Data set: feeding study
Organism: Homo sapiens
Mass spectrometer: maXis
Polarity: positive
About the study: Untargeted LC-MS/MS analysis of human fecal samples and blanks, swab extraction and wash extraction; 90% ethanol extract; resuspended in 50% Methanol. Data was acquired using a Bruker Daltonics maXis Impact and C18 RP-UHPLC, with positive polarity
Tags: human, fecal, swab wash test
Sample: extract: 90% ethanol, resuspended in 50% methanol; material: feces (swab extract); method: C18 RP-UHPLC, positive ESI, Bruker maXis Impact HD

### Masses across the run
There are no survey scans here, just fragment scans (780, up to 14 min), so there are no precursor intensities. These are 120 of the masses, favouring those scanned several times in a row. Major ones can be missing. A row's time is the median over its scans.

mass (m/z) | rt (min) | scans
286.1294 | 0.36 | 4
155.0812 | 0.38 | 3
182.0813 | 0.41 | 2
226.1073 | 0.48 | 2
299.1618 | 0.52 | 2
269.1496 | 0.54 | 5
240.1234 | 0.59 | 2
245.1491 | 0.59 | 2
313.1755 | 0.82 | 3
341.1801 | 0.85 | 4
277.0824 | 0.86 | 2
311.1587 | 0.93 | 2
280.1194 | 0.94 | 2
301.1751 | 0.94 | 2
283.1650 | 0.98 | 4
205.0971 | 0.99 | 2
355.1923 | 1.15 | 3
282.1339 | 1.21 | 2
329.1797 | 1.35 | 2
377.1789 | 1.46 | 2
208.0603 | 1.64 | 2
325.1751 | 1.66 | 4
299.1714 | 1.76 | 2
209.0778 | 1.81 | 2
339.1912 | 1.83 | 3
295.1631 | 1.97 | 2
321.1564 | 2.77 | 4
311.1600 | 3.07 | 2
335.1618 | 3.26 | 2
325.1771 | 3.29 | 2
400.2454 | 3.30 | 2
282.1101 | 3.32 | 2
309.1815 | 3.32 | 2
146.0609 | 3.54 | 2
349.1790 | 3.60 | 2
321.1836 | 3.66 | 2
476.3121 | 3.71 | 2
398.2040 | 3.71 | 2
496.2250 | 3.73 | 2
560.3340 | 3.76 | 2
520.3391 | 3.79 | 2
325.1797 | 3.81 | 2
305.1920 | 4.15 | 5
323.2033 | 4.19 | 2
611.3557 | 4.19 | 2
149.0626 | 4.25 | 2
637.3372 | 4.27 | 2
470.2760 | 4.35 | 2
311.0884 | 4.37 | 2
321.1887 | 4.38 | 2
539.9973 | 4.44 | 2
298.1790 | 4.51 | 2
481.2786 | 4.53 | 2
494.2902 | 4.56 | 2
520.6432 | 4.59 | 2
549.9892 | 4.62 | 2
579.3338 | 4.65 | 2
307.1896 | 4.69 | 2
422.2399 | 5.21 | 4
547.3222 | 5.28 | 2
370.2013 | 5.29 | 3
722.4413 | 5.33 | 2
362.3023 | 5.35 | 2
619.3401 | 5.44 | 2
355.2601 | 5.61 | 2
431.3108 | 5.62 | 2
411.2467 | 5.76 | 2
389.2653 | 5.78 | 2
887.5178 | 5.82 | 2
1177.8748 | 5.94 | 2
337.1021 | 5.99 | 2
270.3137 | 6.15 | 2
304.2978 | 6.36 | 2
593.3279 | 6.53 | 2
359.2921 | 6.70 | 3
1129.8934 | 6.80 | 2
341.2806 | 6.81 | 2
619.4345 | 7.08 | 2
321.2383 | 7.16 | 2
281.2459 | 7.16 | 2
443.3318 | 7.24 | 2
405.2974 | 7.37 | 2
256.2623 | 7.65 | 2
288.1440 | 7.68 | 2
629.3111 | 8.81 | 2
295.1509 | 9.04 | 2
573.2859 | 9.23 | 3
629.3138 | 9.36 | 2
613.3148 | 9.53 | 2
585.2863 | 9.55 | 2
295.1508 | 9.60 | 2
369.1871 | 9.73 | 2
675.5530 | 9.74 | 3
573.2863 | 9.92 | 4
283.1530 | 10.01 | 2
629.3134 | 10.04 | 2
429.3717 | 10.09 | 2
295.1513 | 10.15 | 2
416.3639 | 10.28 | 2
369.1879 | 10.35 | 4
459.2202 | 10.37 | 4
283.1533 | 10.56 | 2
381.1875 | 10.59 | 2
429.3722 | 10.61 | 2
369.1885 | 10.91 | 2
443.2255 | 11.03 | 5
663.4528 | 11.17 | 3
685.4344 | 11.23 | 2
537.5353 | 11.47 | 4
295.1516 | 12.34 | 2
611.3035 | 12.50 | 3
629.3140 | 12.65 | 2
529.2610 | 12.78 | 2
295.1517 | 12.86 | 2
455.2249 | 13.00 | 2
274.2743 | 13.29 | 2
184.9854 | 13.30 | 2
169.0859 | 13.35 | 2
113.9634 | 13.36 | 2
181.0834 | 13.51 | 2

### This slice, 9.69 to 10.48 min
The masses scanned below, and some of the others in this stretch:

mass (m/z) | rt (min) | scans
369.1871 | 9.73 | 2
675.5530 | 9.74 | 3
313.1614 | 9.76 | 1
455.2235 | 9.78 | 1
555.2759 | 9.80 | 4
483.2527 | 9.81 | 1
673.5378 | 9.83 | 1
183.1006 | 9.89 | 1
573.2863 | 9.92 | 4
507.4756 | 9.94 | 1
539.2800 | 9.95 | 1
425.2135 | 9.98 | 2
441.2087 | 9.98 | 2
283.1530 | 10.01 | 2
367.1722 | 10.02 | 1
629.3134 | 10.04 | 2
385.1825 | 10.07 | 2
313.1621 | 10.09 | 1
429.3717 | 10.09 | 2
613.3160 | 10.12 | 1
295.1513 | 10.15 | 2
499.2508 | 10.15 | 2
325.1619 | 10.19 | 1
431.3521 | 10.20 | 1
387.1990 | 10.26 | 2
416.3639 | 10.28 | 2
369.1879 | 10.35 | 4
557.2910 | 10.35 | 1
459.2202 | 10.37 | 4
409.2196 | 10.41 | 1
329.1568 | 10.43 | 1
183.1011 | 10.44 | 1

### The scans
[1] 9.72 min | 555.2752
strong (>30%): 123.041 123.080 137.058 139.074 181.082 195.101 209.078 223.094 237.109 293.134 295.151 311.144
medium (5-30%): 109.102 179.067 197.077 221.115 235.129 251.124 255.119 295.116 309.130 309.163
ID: Low-mass fragments fit 109.102 C8H13+. Candidate ion formulas, none certain: C28H43O11+ 0.37; C26H44NaO11+ 0.13. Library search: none.

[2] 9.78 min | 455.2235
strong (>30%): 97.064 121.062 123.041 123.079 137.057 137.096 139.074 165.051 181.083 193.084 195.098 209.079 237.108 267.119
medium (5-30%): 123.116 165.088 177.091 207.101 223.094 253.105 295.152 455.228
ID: C21H36NaO9+; most likely C21H36O9 as [M+Na]+. No structure assigned. A better scan would help confirm this.
Peak assignments:
  97.064 = C6H9O+
  123.116 = C9H15+
  137.096 = C9H13O+
  139.074 = C8H11O2+
  165.051 = C7H10NaO3+
  177.091 = C11H13O2+
  193.084 = C11H13O3+
  195.098 = C9H16NaO3+
  207.101 = C12H15O3+

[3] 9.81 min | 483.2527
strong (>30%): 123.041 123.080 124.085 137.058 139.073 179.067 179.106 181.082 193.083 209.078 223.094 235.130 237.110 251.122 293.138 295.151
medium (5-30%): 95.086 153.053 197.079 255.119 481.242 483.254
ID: Low-mass fragments fit 95.086 C7H11+. No formula scored well. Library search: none.

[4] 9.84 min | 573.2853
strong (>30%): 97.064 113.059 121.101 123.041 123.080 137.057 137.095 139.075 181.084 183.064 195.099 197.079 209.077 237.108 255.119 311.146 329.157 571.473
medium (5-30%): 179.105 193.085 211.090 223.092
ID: Low-mass fragments fit 121.101 C9H13+. Candidate ion formulas, none certain: C26H46NaO12+ 0.09. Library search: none.

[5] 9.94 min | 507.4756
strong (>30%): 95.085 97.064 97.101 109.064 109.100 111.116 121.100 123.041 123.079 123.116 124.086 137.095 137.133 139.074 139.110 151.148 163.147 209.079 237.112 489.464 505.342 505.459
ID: Precursor loses H2O to 489.464. Candidate ion formulas, none certain: C33H63O3+ 0.87. The first would be C33H62O3 as [M+H]+. Assuming C33H63O3+: fragments: 489.464 C33H61O2+, 163.147 C12H19+, 151.148 C11H19+, 139.110 C9H15O+, 139.074 C8H11O2+, 137.133 C10H17+, 137.095 C9H13O+, 123.116 C9H15+, 121.100 C9H13+, 111.116 C8H15+, 109.100 C8H13+, 109.064 C7H9O+, 97.101 C7H13+, 97.064 C6H9O+, 95.085 C7H11+. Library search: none.

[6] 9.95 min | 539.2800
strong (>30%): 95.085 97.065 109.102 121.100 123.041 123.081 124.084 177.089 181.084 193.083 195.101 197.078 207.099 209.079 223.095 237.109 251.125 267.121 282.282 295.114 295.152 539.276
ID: Best ion formula, uncertain: C26H44NaO10+. The call may need more than this one scan.
Peak assignments:
  95.085 = C7H11+
  97.065 = C6H9O+
  109.102 = C8H13+
  121.100 = C9H13+
  195.101 = C11H15O3+
  539.276 = precursor

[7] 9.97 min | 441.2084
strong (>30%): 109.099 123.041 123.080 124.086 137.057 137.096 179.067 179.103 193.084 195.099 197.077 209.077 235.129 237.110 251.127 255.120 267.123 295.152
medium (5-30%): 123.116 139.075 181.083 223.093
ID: C20H34NaO9+; most likely C20H34O9 as [M+Na]+. No structure assigned. A better scan would help confirm this.
Peak assignments:
  123.116 = C9H15+
  137.096 = C9H13O+
  139.075 = C8H11O2+
  179.103 = C9H16NaO2+
  193.084 = C11H13O3+
  197.077 = C8H14NaO4+
  251.127 = C14H19O4+
  267.123 = C14H19O5+

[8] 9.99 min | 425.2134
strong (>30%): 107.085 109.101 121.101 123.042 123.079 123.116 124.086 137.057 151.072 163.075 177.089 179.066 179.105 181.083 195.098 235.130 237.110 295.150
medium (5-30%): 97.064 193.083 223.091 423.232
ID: C20H34NaO8+; most likely C20H34O8 as [M+Na]+. No structure assigned. A better scan would help confirm this.
Peak assignments:
  97.064 = C6H9O+
  107.085 = C8H11+
  109.101 = C8H13+
  121.101 = C9H13+
  123.116 = C9H15+
  151.072 = C7H12NaO2+
  163.075 = C10H11O2+
  179.066 = C8H12NaO3+
  223.091 = C10H16NaO4+

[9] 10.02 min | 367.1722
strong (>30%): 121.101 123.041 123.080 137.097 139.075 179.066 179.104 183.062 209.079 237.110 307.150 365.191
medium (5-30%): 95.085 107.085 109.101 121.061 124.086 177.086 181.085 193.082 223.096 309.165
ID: Precursor loses C2H4O2 to 307.150. Low-mass fragments fit 109.101 C8H13+. No formula scored well. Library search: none.

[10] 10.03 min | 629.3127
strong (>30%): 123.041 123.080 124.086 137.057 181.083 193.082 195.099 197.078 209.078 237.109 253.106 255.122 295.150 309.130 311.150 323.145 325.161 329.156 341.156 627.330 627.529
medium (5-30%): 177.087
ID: No formula scored well. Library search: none.

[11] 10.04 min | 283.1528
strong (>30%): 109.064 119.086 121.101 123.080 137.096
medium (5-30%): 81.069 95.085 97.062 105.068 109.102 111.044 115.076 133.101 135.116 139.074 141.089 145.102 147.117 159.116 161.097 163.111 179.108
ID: Likely artemisinin, CC1CCC2C(C)C(=O)OC3OC4(C)CCC1C32OO4 (C15H22O5, [M+H]+).
Peak assignments:
  81.069 = C6H9+
  95.085 = C7H11+ loss of C8H12O5
  97.062 = C6H9O+ loss of C9H14O4
  105.068 = C8H9+ loss of C7H14O5
  109.064 = C7H9O+ loss of C8H14O4
  109.102 = C8H13+ loss of C7H10O5
  111.044 = C6H7O2+ loss of C9H16O3
  119.086 = C9H11+ loss of C6H12O5
  121.101 = C9H13+ loss of C6H10O5
  133.101 = C10H13+ loss of C5H10O5
  135.116 = C10H15+ loss of C5H8O5
  137.096 = C9H13O+ loss of C6H10O4
  139.074 = C8H11O2+ loss of C7H12O3
  141.089 = C8H13O2+ loss of C7H10O3
  147.117 = C11H15+ loss of C4H8O5
  159.116 = C12H15+ loss of C3H8O5
  163.111 = C11H15O+ loss of C4H8O4
Candidates for C15H22O5 [M+H]+, with the chance of each:
  0.71 artemisinin, CC1CCC2C(C)C(=O)OC3OC4(C)CCC1C32OO4
  0.05 CC1CCC2CC(=O)OC3(C)OC4(C)CCC1C23OO4
  0.04 CC1CCC23OOC(C)(O2)C2OC3(C1)C(C)C(=O)C2C
  0.03 CC1COC2OC3(C)CCC4C(C)C(=O)CC1C24OO3
  0.17 not listed

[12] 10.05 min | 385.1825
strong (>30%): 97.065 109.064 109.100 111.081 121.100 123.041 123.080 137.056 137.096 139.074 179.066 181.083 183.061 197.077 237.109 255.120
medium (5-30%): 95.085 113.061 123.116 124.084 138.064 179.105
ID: Low-mass fragments fit 95.085 C7H11+. No formula scored well. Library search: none.

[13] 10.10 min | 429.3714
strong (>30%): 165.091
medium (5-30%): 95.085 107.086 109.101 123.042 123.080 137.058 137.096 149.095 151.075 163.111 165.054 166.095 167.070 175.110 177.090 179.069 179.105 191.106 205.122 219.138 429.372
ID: Best ion formula, uncertain: C29H49O2+.
Peak assignments:
  95.085 = C7H11+
  107.086 = C8H11+
  109.101 = C8H13+
  137.096 = C9H13O+
  149.095 = C10H13O+
  151.075 = C9H11O2+
  163.111 = C11H15O+
  165.091 = C10H13O2+
  175.110 = C12H15O+
  177.090 = C11H13O2+
  179.105 = C11H15O2+
  191.106 = C12H15O2+
  205.122 = C13H17O2+
  219.138 = C14H19O2+
  429.372 = precursor

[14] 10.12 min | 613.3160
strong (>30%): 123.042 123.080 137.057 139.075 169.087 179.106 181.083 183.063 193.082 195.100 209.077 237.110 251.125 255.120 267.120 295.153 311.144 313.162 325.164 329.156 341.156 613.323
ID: Candidate ion formulas, none certain: C31H49O12+ 0.22. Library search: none.

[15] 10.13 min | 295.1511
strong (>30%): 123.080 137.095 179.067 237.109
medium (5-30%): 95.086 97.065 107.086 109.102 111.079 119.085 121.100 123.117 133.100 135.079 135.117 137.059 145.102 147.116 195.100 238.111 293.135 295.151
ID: Best ion formula, uncertain: C14H24NaO5+. A better scan would help confirm this.
Peak assignments:
  95.086 = C7H11+
  97.065 = C6H9O+ loss of C8H15NaO4
  107.086 = C8H11+ loss of C6H13NaO5
  109.102 = C8H13+ loss of C6H11NaO5
  119.085 = C9H11+
  121.100 = C9H13+ loss of C5H11NaO5
  123.117 = C9H15+ loss of C5H9NaO5
  133.100 = C10H13+
  135.117 = C10H15+ loss of C4H9NaO5
  137.095 = C9H13O+ loss of C5H11NaO4
  145.102 = C11H13+
  147.116 = C11H15+
  179.067 = C8H12NaO3+ loss of C6H12O2
  295.151 = precursor

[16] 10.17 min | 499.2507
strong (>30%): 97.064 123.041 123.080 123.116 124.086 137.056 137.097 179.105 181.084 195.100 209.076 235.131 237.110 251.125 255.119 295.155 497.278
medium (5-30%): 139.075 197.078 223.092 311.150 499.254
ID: Best ion formula, uncertain: C23H40NaO10+.
Peak assignments:
  97.064 = C6H9O+
  123.116 = C9H15+
  137.097 = C9H13O+
  139.075 = C8H11O2+
  179.105 = C11H15O2+
  181.084 = C10H13O3+
  195.100 = C11H15O3+
  209.076 = C9H14NaO4+
  223.092 = C10H16NaO4+
  295.155 = C16H23O5+
  311.150 = C16H23O6+

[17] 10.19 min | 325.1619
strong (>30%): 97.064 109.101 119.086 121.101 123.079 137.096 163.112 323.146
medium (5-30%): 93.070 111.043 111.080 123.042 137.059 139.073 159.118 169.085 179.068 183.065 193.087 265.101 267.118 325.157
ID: Best ion formula, uncertain: C15H26NaO6+. The call may need more than this one scan.
Peak assignments:
  93.070 = C7H9+
  97.064 = C6H9O+
  109.101 = C8H13+
  111.043 = C6H7O2+
  111.080 = C7H11O+
  119.086 = C9H11+
  121.101 = C9H13+
  137.096 = C9H13O+ loss of C6H13NaO5
  163.112 = C11H15O+
  169.085 = C9H13O3+ loss of C6H13NaO3
  179.068 = C8H12NaO3+ loss of C7H14O3
  183.065 = C9H11O4+
  265.101 = C12H18NaO5+ loss of C3H8O
  325.157 = precursor

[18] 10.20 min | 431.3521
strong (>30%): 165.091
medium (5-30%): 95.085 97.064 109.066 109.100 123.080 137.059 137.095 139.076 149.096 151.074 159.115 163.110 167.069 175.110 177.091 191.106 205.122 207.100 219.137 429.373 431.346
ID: Candidate ion formulas, none certain: C28H47O3+ 0.51. Assuming C28H47O3+: fragment formulas: 219.137 C14H19O2+, 207.100 C12H15O3+, 205.122 C13H17O2+, 191.106 C12H15O2+, 177.091 C11H13O2+, 175.110 C12H15O+, 167.069 C9H11O3+, 165.091 C10H13O2+, 163.110 C11H15O+, 159.115 C12H15+, 151.074 C9H11O2+, 149.096 C10H13O+, 139.076 C8H11O2+, 137.095 C9H13O+, 109.100 C8H13+, 109.066 C7H9O+, 97.064 C6H9O+, 95.085 C7H11+. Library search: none.

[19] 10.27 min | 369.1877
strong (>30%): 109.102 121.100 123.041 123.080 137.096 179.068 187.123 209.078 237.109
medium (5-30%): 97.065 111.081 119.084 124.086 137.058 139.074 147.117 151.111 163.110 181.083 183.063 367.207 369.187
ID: Low-mass fragments fit 109.102 C8H13+. No formula scored well. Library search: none.

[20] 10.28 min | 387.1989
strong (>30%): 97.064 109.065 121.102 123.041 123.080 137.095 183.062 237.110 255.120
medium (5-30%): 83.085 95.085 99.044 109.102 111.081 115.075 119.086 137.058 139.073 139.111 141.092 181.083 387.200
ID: Low-mass fragments fit 141.092 C8H13O2+, 111.081 C7H11O+, 109.102 C8H13+, 95.085 C7H11+, 83.085 C6H11+. Candidate ion formulas, none certain: C20H27N4O4+ 0.16. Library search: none.

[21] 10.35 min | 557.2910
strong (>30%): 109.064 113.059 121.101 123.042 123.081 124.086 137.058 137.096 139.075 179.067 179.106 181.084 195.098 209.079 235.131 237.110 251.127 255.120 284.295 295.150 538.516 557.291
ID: Low-mass fragments fit 121.101 C9H13+. Candidate ion formulas, none certain: C28H45O11+ 0.24. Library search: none.

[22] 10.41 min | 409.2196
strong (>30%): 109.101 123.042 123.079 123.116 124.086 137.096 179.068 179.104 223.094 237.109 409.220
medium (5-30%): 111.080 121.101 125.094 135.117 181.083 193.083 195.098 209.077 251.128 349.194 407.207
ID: Best ion formula, uncertain: C20H34NaO7+. The call may need more than this one scan.
Peak assignments:
  109.101 = C8H13+
  111.080 = C7H11O+
  121.101 = C9H13+
  123.116 = C9H15+
  135.117 = C10H15+
  137.096 = C9H13O+
  195.098 = C9H16NaO3+
  251.128 = C14H19O4+
  349.194 = C18H30NaO5+ loss of C2H4O2
  409.220 = precursor

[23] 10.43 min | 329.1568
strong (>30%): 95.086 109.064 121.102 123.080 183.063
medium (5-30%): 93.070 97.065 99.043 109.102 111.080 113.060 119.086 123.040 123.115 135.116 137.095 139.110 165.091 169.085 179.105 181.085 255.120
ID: Low-mass fragments fit 135.116 C10H15+, 121.102 C9H13+, 109.102 C8H13+, 95.086 C7H11+, 93.070 C7H9+. No formula scored well. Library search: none.

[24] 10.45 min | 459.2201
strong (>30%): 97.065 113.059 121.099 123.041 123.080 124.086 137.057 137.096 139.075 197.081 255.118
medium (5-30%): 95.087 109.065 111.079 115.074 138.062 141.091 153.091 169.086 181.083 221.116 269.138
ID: Best ion formula, uncertain: C20H36NaO10+. Another ion of the same compound would help confirm this.
Peak assignments:
  97.065 = C6H9O+
  109.065 = C7H9O+
  113.059 = C6H9O2+
  115.074 = C6H11O2+
  137.096 = C9H13O+
  139.075 = C8H11O2+
  141.091 = C8H13O2+
  153.091 = C9H13O2+
  169.086 = C9H13O3+
  197.081 = C10H13O4+
  269.138 = C14H21O5+

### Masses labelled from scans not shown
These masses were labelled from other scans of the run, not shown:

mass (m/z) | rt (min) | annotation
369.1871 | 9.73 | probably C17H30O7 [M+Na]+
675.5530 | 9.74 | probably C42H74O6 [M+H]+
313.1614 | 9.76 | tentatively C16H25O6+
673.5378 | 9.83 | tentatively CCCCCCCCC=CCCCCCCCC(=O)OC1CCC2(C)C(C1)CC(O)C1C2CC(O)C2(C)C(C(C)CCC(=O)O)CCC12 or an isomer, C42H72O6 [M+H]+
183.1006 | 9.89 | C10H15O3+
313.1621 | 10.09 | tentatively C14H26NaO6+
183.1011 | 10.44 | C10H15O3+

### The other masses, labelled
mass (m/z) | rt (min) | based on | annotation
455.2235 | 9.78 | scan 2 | probably C21H36O9 [M+Na]+
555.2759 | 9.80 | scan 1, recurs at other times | unlabelled (perhaps background, or a peak's tail)
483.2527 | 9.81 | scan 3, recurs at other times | unlabelled (perhaps background, or a peak's tail)
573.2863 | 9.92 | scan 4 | unlabelled
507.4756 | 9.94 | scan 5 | unlabelled
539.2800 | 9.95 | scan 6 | tentatively C26H44NaO10+
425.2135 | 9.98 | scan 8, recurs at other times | probably C20H34O8 [M+Na]+ (perhaps background, or a peak's tail)
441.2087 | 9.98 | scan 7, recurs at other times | probably C20H34O9 [M+Na]+ (perhaps background, or a peak's tail)
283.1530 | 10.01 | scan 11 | likely artemisinin, C15H22O5 [M+H]+
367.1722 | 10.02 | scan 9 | unlabelled
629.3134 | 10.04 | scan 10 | unlabelled
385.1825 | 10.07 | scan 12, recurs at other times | unlabelled (perhaps background, or a peak's tail)
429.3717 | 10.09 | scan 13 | tentatively C29H49O2+
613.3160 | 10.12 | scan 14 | unlabelled
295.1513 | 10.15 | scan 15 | tentatively C14H24NaO5+
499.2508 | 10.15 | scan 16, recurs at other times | tentatively C23H40NaO10+ (perhaps background, or a peak's tail)
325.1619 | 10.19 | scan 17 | tentatively C15H26NaO6+
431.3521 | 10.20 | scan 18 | unlabelled
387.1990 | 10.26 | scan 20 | unlabelled
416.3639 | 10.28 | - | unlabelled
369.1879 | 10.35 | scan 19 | unlabelled
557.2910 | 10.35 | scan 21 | unlabelled
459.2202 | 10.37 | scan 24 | tentatively C20H36NaO10+
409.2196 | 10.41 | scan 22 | tentatively C20H34NaO7+
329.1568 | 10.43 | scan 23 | unlabelled